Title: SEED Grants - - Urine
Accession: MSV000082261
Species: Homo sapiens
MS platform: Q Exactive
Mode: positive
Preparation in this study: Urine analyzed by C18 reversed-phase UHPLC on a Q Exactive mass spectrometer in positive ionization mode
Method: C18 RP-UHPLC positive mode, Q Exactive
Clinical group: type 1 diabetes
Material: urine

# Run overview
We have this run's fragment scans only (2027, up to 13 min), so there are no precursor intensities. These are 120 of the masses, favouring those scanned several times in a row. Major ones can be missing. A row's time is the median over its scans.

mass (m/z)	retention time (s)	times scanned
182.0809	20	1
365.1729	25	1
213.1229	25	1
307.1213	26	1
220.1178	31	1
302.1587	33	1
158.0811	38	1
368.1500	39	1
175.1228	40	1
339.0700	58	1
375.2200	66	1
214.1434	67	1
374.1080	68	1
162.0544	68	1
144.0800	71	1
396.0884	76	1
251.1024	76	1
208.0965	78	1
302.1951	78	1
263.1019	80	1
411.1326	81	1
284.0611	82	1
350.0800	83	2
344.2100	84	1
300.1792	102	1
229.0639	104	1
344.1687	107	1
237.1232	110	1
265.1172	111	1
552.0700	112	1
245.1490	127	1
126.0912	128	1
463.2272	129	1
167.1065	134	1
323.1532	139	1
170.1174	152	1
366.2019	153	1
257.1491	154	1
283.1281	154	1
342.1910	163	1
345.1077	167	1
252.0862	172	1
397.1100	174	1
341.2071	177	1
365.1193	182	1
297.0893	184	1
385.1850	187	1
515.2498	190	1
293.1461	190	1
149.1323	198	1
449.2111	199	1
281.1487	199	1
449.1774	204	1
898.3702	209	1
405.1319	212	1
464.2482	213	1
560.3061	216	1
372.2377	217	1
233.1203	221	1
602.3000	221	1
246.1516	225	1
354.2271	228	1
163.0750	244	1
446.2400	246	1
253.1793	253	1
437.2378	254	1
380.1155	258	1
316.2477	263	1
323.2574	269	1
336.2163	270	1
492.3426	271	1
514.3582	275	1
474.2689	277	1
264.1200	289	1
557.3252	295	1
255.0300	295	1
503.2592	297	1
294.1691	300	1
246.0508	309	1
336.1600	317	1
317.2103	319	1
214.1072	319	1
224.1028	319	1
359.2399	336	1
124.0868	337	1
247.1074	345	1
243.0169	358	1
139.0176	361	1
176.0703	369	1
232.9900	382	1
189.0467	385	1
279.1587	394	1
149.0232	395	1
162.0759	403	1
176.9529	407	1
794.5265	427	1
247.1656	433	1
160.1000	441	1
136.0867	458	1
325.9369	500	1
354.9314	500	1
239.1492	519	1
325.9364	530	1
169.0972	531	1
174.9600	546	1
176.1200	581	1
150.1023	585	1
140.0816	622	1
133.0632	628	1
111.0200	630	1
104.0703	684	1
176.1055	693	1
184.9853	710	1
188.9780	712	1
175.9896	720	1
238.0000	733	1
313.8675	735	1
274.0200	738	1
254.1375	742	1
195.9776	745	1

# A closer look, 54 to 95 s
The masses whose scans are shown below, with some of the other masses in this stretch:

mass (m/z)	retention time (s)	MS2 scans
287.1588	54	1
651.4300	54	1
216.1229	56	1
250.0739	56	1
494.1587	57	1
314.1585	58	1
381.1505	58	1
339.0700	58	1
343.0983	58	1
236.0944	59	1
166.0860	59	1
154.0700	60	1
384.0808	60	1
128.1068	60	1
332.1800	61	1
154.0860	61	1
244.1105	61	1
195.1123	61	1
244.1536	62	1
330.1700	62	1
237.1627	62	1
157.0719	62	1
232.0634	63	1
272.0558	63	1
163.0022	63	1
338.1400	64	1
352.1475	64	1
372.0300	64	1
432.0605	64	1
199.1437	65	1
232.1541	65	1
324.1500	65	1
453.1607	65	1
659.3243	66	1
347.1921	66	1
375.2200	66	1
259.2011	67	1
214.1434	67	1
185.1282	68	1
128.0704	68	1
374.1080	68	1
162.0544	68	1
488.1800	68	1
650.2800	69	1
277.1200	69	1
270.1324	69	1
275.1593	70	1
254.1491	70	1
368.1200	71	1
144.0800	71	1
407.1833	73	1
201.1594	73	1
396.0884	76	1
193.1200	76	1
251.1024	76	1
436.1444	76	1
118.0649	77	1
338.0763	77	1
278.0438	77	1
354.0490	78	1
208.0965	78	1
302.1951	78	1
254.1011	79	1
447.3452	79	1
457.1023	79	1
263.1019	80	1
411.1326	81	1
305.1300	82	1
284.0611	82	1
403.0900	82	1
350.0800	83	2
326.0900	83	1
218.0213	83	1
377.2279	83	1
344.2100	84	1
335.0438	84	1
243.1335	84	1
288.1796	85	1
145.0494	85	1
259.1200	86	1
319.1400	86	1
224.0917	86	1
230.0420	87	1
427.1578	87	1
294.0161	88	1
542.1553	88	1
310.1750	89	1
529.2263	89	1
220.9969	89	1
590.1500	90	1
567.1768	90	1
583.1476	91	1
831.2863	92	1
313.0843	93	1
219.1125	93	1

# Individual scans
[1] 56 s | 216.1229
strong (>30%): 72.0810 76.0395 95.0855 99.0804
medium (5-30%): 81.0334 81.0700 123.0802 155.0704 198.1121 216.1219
Likely formula C10H17NO4 ([M+H]+, ion C10H18NO4+). Estimated probability 0.97. Likely class: Carboxylic acids and derivatives.
Peak assignments:
  m/z 72.0810 C4H10N+
  m/z 76.0395 C2H6NO2+
  m/z 81.0334 C5H5O+
  m/z 81.0700 C6H9+
  m/z 95.0855 C7H11+
  m/z 99.0804 C6H11O+
  m/z 123.0802 C8H11O+ (C2H7NO3 lost)
  m/z 155.0704 C8H11O3+ (C2H7NO lost)
  m/z 198.1121 C10H16NO3+ (H2O lost)
  m/z 216.1219 C10H18NO4+ (precursor)

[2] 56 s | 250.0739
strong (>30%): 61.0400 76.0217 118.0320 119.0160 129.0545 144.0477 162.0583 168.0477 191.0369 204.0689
Likely formula C9H15NO5S ([M+H]+, ion C9H16NO5S+). Estimated probability 0.99. Likely class: Carboxylic acids and derivatives.
Peak assignments:
  m/z 76.0217 C2H6NS+
  m/z 118.0320 C4H8NOS+
  m/z 119.0160 C4H7O2S+
  m/z 129.0545 C6H9O3+
  m/z 144.0477 C6H10NOS+
  m/z 162.0583 C6H12NO2S+ (C3H4O3 lost)
  m/z 168.0477 C8H10NOS+
  m/z 191.0369 C7H11O4S+ (C2H5NO lost)
  m/z 204.0689 C8H14NO3S+ (CH2O2 lost)
Possible structures for C9H15NO5S [M+H]+ (probability):
  CC(=O)NC(CSCC(C)C(=O)O)C(=O)O: 0.16
  3-[(2R)-2-acetamido-2-carboxyethyl]sulfanylbutanoic acid, CC(=O)NC(CSC(C)CC(=O)O)C(=O)O: 0.10
  something else: 0.74

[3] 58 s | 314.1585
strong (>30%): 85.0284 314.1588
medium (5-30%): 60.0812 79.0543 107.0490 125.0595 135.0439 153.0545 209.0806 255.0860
The ion is C15H24NO6+. Estimated probability 1.00. Likely class: Fatty Acyls.
Peak assignments:
  m/z 60.0812 C3H10N+
  m/z 79.0543 C6H7+
  m/z 85.0284 C4H5O2+
  m/z 107.0490 C7H7O+
  m/z 125.0595 C7H9O2+
  m/z 135.0439 C8H7O2+
  m/z 153.0545 C8H9O3+
  m/z 209.0806 C11H13O4+
  m/z 255.0860 C12H15O6+ (C3H9N lost)
  m/z 314.1588 C15H24NO6+ (precursor)

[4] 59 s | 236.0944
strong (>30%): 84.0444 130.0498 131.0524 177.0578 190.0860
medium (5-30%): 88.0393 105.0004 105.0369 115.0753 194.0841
Likely formula C9H17NO4S ([M+H]+, ion C9H18NO4S+). Estimated probability 0.98. Likely class: Carboxylic acids and derivatives.
Peak assignments:
  m/z 84.0444 C4H6NO+
  m/z 88.0393 C3H6NO2+
  m/z 105.0004 C3H5O2S+
  m/z 105.0369 C4H9OS+
  m/z 115.0753 C6H11O2+
  m/z 130.0498 C5H8NO3+
  m/z 131.0524 C6H11OS+
  m/z 177.0578 C7H13O3S+ (C2H5NO lost)
  m/z 194.0841 C7H16NO3S+ (C2H2O lost)
Possible structures for C9H17NO4S [M+H]+ (probability):
  2-acetamido-3-(4-hydroxybutan-2-ylsulfanyl)propanoic acid, CC(=O)NC(CSC(C)CCO)C(=O)O: 0.12
  CC(=O)NC(CSCC(C)CO)C(=O)O: 0.05
  something else: 0.83

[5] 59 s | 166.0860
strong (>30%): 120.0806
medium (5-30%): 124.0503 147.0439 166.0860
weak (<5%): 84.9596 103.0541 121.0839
Formula C9H11NO2, ion [M+H]+. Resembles Phenylalanine (NC(Cc1ccccc1)C(=O)O) but not peak for peak; possibly an isomer. Class: Organic acids and derivatives / Carboxylic acids and derivatives.
Peak assignments:
  m/z 103.0541 C8H7+ (CH5NO2 lost)
  m/z 120.0806 C8H10N+ (CH2O2 lost)
  m/z 166.0860 C9H12NO2+ (precursor)

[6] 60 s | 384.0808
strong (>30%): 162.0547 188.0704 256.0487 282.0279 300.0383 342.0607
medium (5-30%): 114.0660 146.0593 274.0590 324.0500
Ion C16H16F2N3O4S+; neutral C16H15F2N3O4S, RDBE 10; structure open.
Peak assignments:
  m/z 114.0660 C4H8N3O+
  m/z 146.0593 C9H8NO+
  m/z 162.0547 C9H8NO2+
  m/z 188.0704 C11H10NO2+
  m/z 274.0590 C11H12F2N2O2S+•
  m/z 282.0279 C12H8F2N2O2S+•
  m/z 300.0383 C15H8F2N3S+
  m/z 324.0500 C15H12F2NO3S+ (CH4N2O lost)
  m/z 342.0607 C15H14F2NO4S+ (CH2N2 lost)

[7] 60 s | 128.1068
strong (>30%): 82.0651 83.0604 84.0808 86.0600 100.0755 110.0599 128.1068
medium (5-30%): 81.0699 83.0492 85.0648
The ion is C7H14NO+. Estimated probability 0.99.
Peak assignments:
  m/z 81.0699 C6H9+ (CH5NO lost)
  m/z 82.0651 C5H8N+ (C2H6O lost)
  m/z 83.0492 C5H7O+ (C2H7N lost)
  m/z 84.0808 C5H10N+ (C2H4O lost)
  m/z 85.0648 C5H9O+ (C2H5N lost)
  m/z 86.0600 C4H8NO+ (C3H6 lost)
  m/z 100.0755 C5H10NO+ (C2H4 lost)
  m/z 128.1068 C7H14NO+ (precursor)

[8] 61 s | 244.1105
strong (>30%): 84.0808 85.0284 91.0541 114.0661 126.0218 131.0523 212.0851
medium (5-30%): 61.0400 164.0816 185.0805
Mass differences fit CH4O to 212.0851. Small ions: 114.0661 C4H8N3O+, 91.0541 C7H7+, 85.0284 C4H5O2+, 84.0808 C5H10N+. Candidate ion formulas, none certain: C10H18N3O2S+, score 0.32.

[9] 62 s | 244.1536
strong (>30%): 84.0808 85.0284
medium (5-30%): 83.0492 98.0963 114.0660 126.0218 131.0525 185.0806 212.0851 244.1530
Level 3: CAR 5:1 | C12H21NO4 | [M+H]+.
Peak assignments:
  m/z 83.0492 C5H7O+
  m/z 84.0808 C5H10N+
  m/z 85.0284 C4H5O2+
  m/z 98.0963 C6H12N+
  m/z 185.0806 C9H13O4+ (C3H9N lost)
  m/z 244.1530 C12H22NO4+ (precursor)

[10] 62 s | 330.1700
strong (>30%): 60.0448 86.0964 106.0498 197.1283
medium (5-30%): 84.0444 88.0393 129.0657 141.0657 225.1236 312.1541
Small ions: 141.0657 C6H9N2O2+, 129.0657 C5H9N2O2+, 106.0498 C3H8NO3+, 88.0393 C3H6NO2+, 86.0964 C5H12N+, 84.0444 C4H6NO+, 60.0448 C2H6NO+.

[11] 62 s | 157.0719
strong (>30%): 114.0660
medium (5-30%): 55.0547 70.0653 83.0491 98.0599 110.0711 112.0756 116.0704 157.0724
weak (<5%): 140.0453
The ion is C5H9N4O2+. Estimated probability 1.00.
Peak assignments:
  m/z 70.0653 C4H8N+ (CHN3O2 lost)
  m/z 114.0660 C4H8N3O+ (HNCO lost)
  m/z 140.0453 C5H6N3O2+ (NH3 lost)
  m/z 157.0724 C5H9N4O2+ (precursor)

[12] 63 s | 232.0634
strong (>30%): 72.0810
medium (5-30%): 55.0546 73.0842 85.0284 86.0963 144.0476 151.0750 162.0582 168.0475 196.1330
The ion is C9H14NO4S+. Estimated probability 0.93.
Peak assignments:
  m/z 55.0546 C4H7+
  m/z 72.0810 C4H10N+
  m/z 85.0284 C4H5O2+
  m/z 86.0963 C5H12N+
  m/z 144.0476 C6H10NOS+ (C3H4O3 lost)
  m/z 151.0750 C9H11O2+ (H3NO2S lost)
  m/z 162.0582 C6H12NO2S+ (C3H2O2 lost)
  m/z 168.0475 C8H10NOS+ (CH2O2 + H2O lost)
Possible structures for C9H15NO5S [M+H-H2O]+ (probability):
  CC(=O)NC(CSCC(C)C(=O)O)C(=O)O: 0.07
  CC(=O)NC(CSCCCC(=O)O)C(=O)O (in silico): 0.03
  something else: 0.90

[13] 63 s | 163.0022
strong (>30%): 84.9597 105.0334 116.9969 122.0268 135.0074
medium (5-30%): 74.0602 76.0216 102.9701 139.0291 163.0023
Probably not a sample metabolite as such: calcium adduct ion, CaC3H6N3ONa+. Estimated probability 0.55.

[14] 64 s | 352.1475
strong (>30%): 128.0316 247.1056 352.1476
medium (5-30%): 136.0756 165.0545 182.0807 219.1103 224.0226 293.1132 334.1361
Likely formula C14H23N3O6 ([M+Na]+, ion C14H23N3NaO6+). Estimated probability 0.93.
Peak assignments:
  m/z 128.0316 C3H7NNaO3+
  m/z 136.0756 C8H10NO+
  m/z 165.0545 C9H9O3+
  m/z 182.0807 C9H12NO3+
  m/z 219.1103 C10H16N2NaO2+
  m/z 247.1056 C11H16N2NaO3+
  m/z 293.1132 C14H17N2O5+
  m/z 334.1361 C14H21N3NaO5+ (H2O lost)
  m/z 352.1476 C14H23N3NaO6+ (precursor)

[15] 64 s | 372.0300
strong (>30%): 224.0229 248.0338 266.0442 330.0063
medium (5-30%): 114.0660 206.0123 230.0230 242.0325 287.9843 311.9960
Small ions: 114.0660 C4H8N3O+.

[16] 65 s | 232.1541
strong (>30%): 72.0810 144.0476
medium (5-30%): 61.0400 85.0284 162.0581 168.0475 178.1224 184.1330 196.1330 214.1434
The ion is C11H22NO4+. Estimated probability 0.90.
Peak assignments:
  m/z 72.0810 C4H10N+
  m/z 85.0284 C4H5O2+
  m/z 178.1224 C11H16NO+ (3 H2O lost)
  m/z 184.1330 C10H18NO2+ (CH4O2 lost)
  m/z 196.1330 C11H18NO2+ (2 H2O lost)
  m/z 214.1434 C11H20NO3+ (H2O lost)

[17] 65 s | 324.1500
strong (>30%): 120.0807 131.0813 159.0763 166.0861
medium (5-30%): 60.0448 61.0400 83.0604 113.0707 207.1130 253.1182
Small ions: 159.0763 C6H11N2O3+, 131.0813 C5H11N2O2+, 120.0807 C8H10N+, 113.0707 C5H9N2O+, 83.0604 C4H7N2+, 60.0448 C2H6NO+.

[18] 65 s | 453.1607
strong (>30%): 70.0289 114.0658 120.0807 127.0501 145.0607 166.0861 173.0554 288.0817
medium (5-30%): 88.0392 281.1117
Likely formula C19H24N4O9 ([M+H]+, ion C19H25N4O9+). Estimated probability 1.00.
Peak assignments:
  m/z 70.0289 C3H4NO+
  m/z 88.0392 C3H6NO2+
  m/z 114.0658 C4H8N3O+
  m/z 120.0807 C8H10N+
  m/z 127.0501 C5H7N2O2+
  m/z 145.0607 C5H9N2O3+
  m/z 166.0861 C9H12NO2+
  m/z 173.0554 C6H9N2O4+
  m/z 281.1117 C13H17N2O5+
  m/z 288.0817 C10H14N3O7+
Possible structures for C19H24N4O9 [M+H]+ (probability):
  NCC(=O)NC(CC(=O)O)C(=O)NC(CC(=O)O)C(=O)NC(Cc1ccccc1)C(=O)O (in silico): 0.07
  NC(CC(=O)O)C(=O)NCC(=O)NC(CC(=O)O)C(=O)NC(Cc1ccccc1)C(=O)O (in silico): 0.04
  something else: 0.89

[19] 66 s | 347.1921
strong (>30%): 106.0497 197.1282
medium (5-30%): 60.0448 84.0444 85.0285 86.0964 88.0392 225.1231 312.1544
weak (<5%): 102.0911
Elutes with scan 14, and the two masses fit one molecule, C14H23N3O6, as [M+Na]+ there and [M+NH4]+ here. The ion is then C14H27N4O6+.
Peak assignments:
  m/z 60.0448 C2H6NO+
  m/z 84.0444 C4H6NO+
  m/z 85.0285 C4H5O2+
  m/z 86.0964 C5H12N+
  m/z 88.0392 C3H6NO2+
  m/z 102.0911 C5H12NO+
  m/z 106.0497 C3H8NO3+
  m/z 197.1282 C10H17N2O2+
  m/z 225.1231 C11H17N2O3+
  m/z 312.1544 C14H22N3O5+ (H2O + NH3 lost)
Possible structures (probability):
  Gln-Ile-Ser, CCC(C)C(NC(=O)C(N)CCC(N)=O)C(=O)NC(CO)C(=O)O as [M+H]+: 0.05
  Gln-Leu-Ser, CC(C)CC(NC(=O)C(N)CCC(N)=O)C(=O)NC(CO)C(=O)O as [M+H]+: 0.05
  CC(C)CC(NC(=O)C1CCC(=O)N1)C(=O)NC(CO)C(=O)O as [M+NH4]+ (in silico): 0.04
  something else: 0.86

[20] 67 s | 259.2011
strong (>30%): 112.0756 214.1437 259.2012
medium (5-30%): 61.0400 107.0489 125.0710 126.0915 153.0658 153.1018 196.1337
Likely formula C13H26N2O3 ([M+H]+, ion C13H27N2O3+). Estimated probability 0.83. Likely class: Carboxylic acids and derivatives. A better scan would help confirm this.
Peak assignments:
  m/z 107.0489 C7H7O+
  m/z 112.0756 C6H10NO+
  m/z 125.0710 C6H9N2O+
  m/z 126.0915 C7H12NO+
  m/z 196.1337 C11H18NO2+
  m/z 214.1437 C11H20NO3+ (C2H7N lost)
  m/z 259.2012 C13H27N2O3+ (precursor)

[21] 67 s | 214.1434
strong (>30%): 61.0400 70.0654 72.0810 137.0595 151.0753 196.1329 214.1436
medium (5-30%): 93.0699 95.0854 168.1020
The ion is C11H20NO3+. Estimated probability 0.99.
Peak assignments:
  m/z 70.0654 C4H8N+
  m/z 72.0810 C4H10N+
  m/z 93.0699 C7H9+
  m/z 95.0854 C7H11+
  m/z 137.0595 C8H9O2+
  m/z 151.0753 C9H11O2+
  m/z 168.1020 C9H14NO2+ (C2H6O lost)
  m/z 196.1329 C11H18NO2+ (H2O lost)
  m/z 214.1436 C11H20NO3+ (precursor)

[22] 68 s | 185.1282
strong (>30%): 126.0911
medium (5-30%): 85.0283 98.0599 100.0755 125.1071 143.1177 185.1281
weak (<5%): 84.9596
Likely formula C9H16N2O2 ([M+H]+, ion C9H17N2O2+). Estimated probability 0.93.
Peak assignments:
  m/z 85.0283 C4H5O2+
  m/z 98.0599 C5H8NO+ (C4H9NO lost)
  m/z 100.0755 C5H10NO+ (C4H7NO lost)
  m/z 125.1071 C7H13N2+ (C2H4O2 lost)
  m/z 126.0911 C7H12NO+ (C2H5NO lost)
  m/z 143.1177 C7H15N2O+ (C2H2O lost)
  m/z 185.1281 C9H17N2O2+ (precursor)
Possible structures for C9H16N2O2 [M+H]+ (probability):
  N-[3-(2-oxopyrrolidin-1-yl)propyl]acetamide, CC(=O)NCCCN1CCCC1=O: 0.48
  something else: 0.52

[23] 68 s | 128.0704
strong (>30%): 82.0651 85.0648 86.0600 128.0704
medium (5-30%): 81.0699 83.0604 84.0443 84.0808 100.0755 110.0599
The ion is C6H10NO2+. Estimated probability 0.98.
Peak assignments:
  m/z 82.0651 C5H8N+ (CH2O2 lost)
  m/z 84.0443 C4H6NO+ (C2H4O lost)
  m/z 84.0808 C5H10N+ (CO2 lost)
  m/z 85.0648 C5H9O+ (HNCO lost)
  m/z 86.0600 C4H8NO+ (C2H2O lost)
  m/z 100.0755 C5H10NO+ (CO lost)
  m/z 110.0599 C6H8NO+ (H2O lost)
  m/z 128.0704 C6H10NO2+ (precursor)

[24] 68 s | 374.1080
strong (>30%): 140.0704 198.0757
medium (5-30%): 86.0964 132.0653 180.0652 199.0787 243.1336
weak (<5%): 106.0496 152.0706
Likely formula C15H19NO10 ([M+H]+, ion C15H20NO10+). Estimated probability 0.99. Likely class: Organooxygen compounds.
Peak assignments:
  m/z 86.0964 C5H12N+
  m/z 106.0496 C3H8NO3+
  m/z 132.0653 C5H10NO3+
  m/z 140.0704 C7H10NO2+
  m/z 152.0706 C8H10NO2+
  m/z 180.0652 C9H10NO3+
  m/z 198.0757 C9H12NO4+

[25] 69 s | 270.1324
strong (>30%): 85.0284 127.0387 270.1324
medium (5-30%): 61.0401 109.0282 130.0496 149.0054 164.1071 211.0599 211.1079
Likely formula C13H19NO5 ([M+H]+, ion C13H20NO5+). Estimated probability 0.71.
Peak assignments:
  m/z 85.0284 C4H5O2+
  m/z 109.0282 C6H5O2+
  m/z 127.0387 C6H7O3+
  m/z 130.0496 C5H8NO3+
  m/z 164.1071 C10H14NO+
  m/z 211.0599 C10H11O5+ (C3H9N lost)
  m/z 270.1324 C13H20NO5+ (precursor)

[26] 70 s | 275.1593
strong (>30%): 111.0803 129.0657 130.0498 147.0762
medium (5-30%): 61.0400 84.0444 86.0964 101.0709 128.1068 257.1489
Likely formula C12H22N2O5 ([M+H]+, ion C12H23N2O5+). Estimated probability 0.98. Likely class: Carboxylic acids and derivatives.
Peak assignments:
  m/z 84.0444 C4H6NO+
  m/z 86.0964 C5H12N+
  m/z 101.0709 C4H9N2O+
  m/z 111.0803 C7H11O+
  m/z 128.1068 C7H14NO+
  m/z 129.0657 C5H9N2O2+
  m/z 130.0498 C5H8NO3+
  m/z 147.0762 C5H11N2O3+
  m/z 257.1489 C12H21N2O4+ (H2O lost)
Possible structures for C12H22N2O5 [M+H]+ (probability):
  N(2)-(3-hydroxy-3-methylhexanoyl)-glutamine, CCCC(C)(O)CC(=O)NC(CCC(N)=O)C(=O)O: 0.06
  5-amino-2-(3-hydroxyheptanoylamino)-5-oxopentanoic acid, CCCCC(O)CC(=O)NC(CCC(N)=O)C(=O)O (in silico): 0.04
  something else: 0.90

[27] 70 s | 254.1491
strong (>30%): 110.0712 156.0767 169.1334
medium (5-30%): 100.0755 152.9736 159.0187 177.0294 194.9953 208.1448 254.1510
[M+H]+ of C12H19N3O3; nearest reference CCCCCC(=O)NC(Cc1c[nH]cn1)C(=O)O, or a close isomer.
Peak assignments:
  m/z 100.0755 C5H10NO+
  m/z 110.0712 C5H8N3+
  m/z 156.0767 C6H10N3O2+ (C6H10O lost)
  m/z 169.1334 C9H17N2O+ (C3H3NO2 lost)
  m/z 208.1448 C11H18N3O+ (CH2O2 lost)
  m/z 254.1510 C12H20N3O3+ (precursor)

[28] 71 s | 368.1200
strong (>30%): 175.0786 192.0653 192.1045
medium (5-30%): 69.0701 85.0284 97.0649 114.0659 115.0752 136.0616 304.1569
Small ions: 136.0616 C5H6N5+, 115.0752 C6H11O2+, 114.0659 C4H8N3O+, 97.0649 C6H9O+, 85.0284 C4H5O2+, 69.0701 C5H9+.

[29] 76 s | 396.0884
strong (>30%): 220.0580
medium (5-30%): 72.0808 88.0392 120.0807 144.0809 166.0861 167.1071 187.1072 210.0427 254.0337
Mass differences fit C6H8O6 to 220.0580. Small ions: 167.1071 C10H15O2+, 144.0809 C10H10N+, 120.0807 C8H10N+, 88.0392 C3H6NO2+, 72.0808 C4H10N+. Candidate ion formulas, none certain: C13H22N3O7S2+, score 0.26.

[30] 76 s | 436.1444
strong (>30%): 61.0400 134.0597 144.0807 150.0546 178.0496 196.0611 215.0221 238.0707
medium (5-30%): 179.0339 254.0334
Likely formula C17H25NO12 ([M+H]+, ion C17H26NO12+). A better scan would help confirm this. Estimated probability 0.86.
Peak assignments:
  m/z 134.0597 C8H8NO+
  m/z 144.0807 C10H10N+
  m/z 150.0546 C8H8NO2+
  m/z 178.0496 C9H8NO3+
  m/z 179.0339 C9H7O4+
  m/z 196.0611 C9H10NO4+
  m/z 238.0707 C11H12NO5+
Possible structures for C17H25NO12 [M+H]+ (probability):
  CC(=O)NC1C(O)CC(O)(C(=O)O)OC1C(OC(C)=O)C(COC(C)=O)OC(C)=O: 0.22
  CC(=O)NC1C(OC(C)=O)CC(O)(C(=O)O)OC1C(OC(C)=O)C(O)COC(C)=O: 0.13
  CC(=O)NC1C(OC(C)=O)CC(O)(C(=O)O)OC1C(O)C(COC(C)=O)OC(C)=O: 0.03
  something else: 0.62

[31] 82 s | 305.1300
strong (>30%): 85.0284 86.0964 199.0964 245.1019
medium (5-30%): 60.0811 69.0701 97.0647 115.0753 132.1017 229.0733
Small ions: 132.1017 C6H14NO2+, 115.0753 C6H11O2+, 97.0647 C6H9O+, 86.0964 C5H12N+, 85.0284 C4H5O2+, 69.0701 C5H9+, 60.0811 C3H10N+.

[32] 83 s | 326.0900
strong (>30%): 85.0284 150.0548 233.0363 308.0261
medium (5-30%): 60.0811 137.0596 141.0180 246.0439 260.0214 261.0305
Small ions: 85.0284 C4H5O2+, 60.0811 C3H10N+.

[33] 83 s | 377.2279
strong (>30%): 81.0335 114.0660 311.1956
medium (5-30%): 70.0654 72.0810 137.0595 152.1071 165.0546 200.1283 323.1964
Mass differences fit 3 H2O to 323.1964. Small ions: 152.1071 C9H14NO+, 114.0660 C4H8N3O+, 81.0335 C5H5O+, 72.0810 C4H10N+, 70.0654 C4H8N+.

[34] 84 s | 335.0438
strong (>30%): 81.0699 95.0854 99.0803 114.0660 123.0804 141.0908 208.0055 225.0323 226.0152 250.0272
Small ions: 123.0804 C8H11O+, 114.0660 C4H8N3O+, 99.0803 C6H11O+, 95.0854 C7H11+, 81.0699 C6H9+.

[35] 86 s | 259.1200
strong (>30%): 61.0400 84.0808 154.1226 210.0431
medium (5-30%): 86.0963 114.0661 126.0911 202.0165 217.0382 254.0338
Small ions: 154.1226 C9H16NO+, 114.0661 C4H8N3O+, 86.0963 C5H12N+, 84.0808 C5H10N+.

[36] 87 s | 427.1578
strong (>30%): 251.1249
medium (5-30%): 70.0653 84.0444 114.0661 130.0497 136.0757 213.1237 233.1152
Mass differences fit C6H8O6 to 251.1249. Small ions: 136.0757 C8H10NO+, 130.0497 C5H8NO3+, 114.0661 C4H8N3O+, 84.0444 C4H6NO+, 70.0653 C4H8N+. Candidate ion formulas, none certain: C17H19N10O4+, score 0.19.

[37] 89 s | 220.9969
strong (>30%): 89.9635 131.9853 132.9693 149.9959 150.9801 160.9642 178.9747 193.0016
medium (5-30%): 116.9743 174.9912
Likely inorganic or metal-containing ion. Estimated probability 0.80.

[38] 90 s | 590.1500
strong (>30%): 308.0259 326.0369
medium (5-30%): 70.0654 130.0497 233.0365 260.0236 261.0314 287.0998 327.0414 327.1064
Small ions: 130.0497 C5H8NO3+, 70.0654 C4H8N+.

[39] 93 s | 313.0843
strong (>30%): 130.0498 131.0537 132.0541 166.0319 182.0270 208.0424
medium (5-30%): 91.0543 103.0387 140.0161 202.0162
Tentatively Acetaminophen mercapturate, CC(=O)Nc1ccc(O)c(SCC(NC(C)=O)C(=O)O)c1 (C13H16N2O5S, [M+H]+). Estimated probability 0.68. Likely class: Carboxylic acids and derivatives.
Peak assignments:
  m/z 91.0543 C7H7+
  m/z 103.0387 C4H7O3+
  m/z 130.0498 C5H8NO3+
  m/z 140.0161 C6H6NOS+
  m/z 166.0319 C8H8NOS+
  m/z 182.0270 C8H8NO2S+
  m/z 202.0162 C7H8NO4S+
  m/z 208.0424 C10H10NO2S+
Possible structures for C13H16N2O5S [M+H]+ (probability):
  Acetaminophen mercapturate, CC(=O)Nc1ccc(O)c(SCC(NC(C)=O)C(=O)O)c1: 0.68
  something else: 0.32

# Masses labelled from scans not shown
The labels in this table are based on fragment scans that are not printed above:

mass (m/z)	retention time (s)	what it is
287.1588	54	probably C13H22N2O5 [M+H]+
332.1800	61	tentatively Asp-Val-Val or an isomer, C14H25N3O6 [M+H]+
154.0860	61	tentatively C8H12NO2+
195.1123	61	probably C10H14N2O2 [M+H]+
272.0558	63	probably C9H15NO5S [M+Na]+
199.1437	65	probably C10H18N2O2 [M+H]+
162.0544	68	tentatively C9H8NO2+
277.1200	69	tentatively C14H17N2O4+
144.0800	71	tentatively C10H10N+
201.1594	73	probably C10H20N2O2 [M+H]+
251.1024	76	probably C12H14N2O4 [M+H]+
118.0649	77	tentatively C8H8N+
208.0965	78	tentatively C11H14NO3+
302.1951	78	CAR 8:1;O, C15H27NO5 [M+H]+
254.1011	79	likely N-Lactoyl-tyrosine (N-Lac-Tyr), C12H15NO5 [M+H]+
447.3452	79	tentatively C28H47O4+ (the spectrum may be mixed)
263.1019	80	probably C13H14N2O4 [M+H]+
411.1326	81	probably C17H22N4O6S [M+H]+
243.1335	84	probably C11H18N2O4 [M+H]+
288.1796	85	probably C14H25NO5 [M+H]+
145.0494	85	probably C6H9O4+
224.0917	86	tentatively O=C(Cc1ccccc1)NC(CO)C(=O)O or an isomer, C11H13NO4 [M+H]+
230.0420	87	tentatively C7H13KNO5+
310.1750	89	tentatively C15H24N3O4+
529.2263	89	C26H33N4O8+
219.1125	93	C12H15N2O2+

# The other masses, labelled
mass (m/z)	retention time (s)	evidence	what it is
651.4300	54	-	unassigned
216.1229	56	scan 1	probably C10H17NO4 [M+H]+
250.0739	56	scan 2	probably C9H15NO5S [M+H]+
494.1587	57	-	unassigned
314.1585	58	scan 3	C15H24NO6+
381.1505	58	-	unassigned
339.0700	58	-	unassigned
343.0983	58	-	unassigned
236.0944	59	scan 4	probably C9H17NO4S [M+H]+
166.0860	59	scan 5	tentatively Phenylalanine or an isomer, C9H11NO2 [M+H]+
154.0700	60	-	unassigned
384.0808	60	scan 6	C16H16F2N3O4S+
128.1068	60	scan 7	C7H14NO+
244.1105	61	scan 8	unassigned
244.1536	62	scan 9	CAR 5:1, C12H21NO4 [M+H]+
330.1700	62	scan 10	unassigned
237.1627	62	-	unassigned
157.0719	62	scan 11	C5H9N4O2+
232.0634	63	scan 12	C9H14NO4S+
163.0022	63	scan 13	probably a calcium adduct ion
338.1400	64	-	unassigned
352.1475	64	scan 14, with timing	probably [M+Na]+ of the molecule that gives 347.1921 (C14H23N3O6)
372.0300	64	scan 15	unassigned
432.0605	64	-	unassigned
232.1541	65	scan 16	C11H22NO4+
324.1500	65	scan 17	unassigned
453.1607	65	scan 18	probably C19H24N4O9 [M+H]+
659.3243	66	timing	probably [2M+H]+ of the molecule that gives 347.1921 (C14H23N3O6)
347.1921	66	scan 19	probably C14H23N3O6 [M+NH4]+
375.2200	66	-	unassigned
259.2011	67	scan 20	probably C13H26N2O3 [M+H]+
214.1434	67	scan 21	C11H20NO3+
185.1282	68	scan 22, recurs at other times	probably C9H16N2O2 [M+H]+ (perhaps background, or a peak's tail)
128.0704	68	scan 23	C6H10NO2+
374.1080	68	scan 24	probably C15H19NO10 [M+H]+
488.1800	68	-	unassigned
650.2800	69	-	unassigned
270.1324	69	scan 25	probably C13H19NO5 [M+H]+
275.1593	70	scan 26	probably C12H22N2O5 [M+H]+
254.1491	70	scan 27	tentatively CCCCCC(=O)NC(Cc1c[nH]cn1)C(=O)O or an isomer, C12H19N3O3 [M+H]+
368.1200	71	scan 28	unassigned
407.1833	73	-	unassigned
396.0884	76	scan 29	unassigned
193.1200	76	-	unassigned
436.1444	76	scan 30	probably C17H25NO12 [M+H]+
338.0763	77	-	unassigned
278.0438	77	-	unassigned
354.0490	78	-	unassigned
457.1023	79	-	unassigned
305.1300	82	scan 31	unassigned
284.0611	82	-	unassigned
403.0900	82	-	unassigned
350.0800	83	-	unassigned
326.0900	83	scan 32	unassigned
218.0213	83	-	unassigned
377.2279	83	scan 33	unassigned
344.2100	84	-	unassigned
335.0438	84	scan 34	unassigned
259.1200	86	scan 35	unassigned
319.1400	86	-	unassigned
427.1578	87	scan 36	unassigned
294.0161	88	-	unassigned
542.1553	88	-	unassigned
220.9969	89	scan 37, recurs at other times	probably an inorganic or metal-containing ion (perhaps background, or a peak's tail)
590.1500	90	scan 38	unassigned
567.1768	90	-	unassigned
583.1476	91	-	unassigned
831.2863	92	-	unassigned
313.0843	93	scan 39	tentatively Acetaminophen mercapturate, C13H16N2O5S [M+H]+

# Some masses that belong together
- At 66 s, 3 masses probably come from one molecule, C14H23N3O6: 347.1921 [M+NH4]+, 352.1475 [M+Na]+ and 659.3243 [2M+H]+.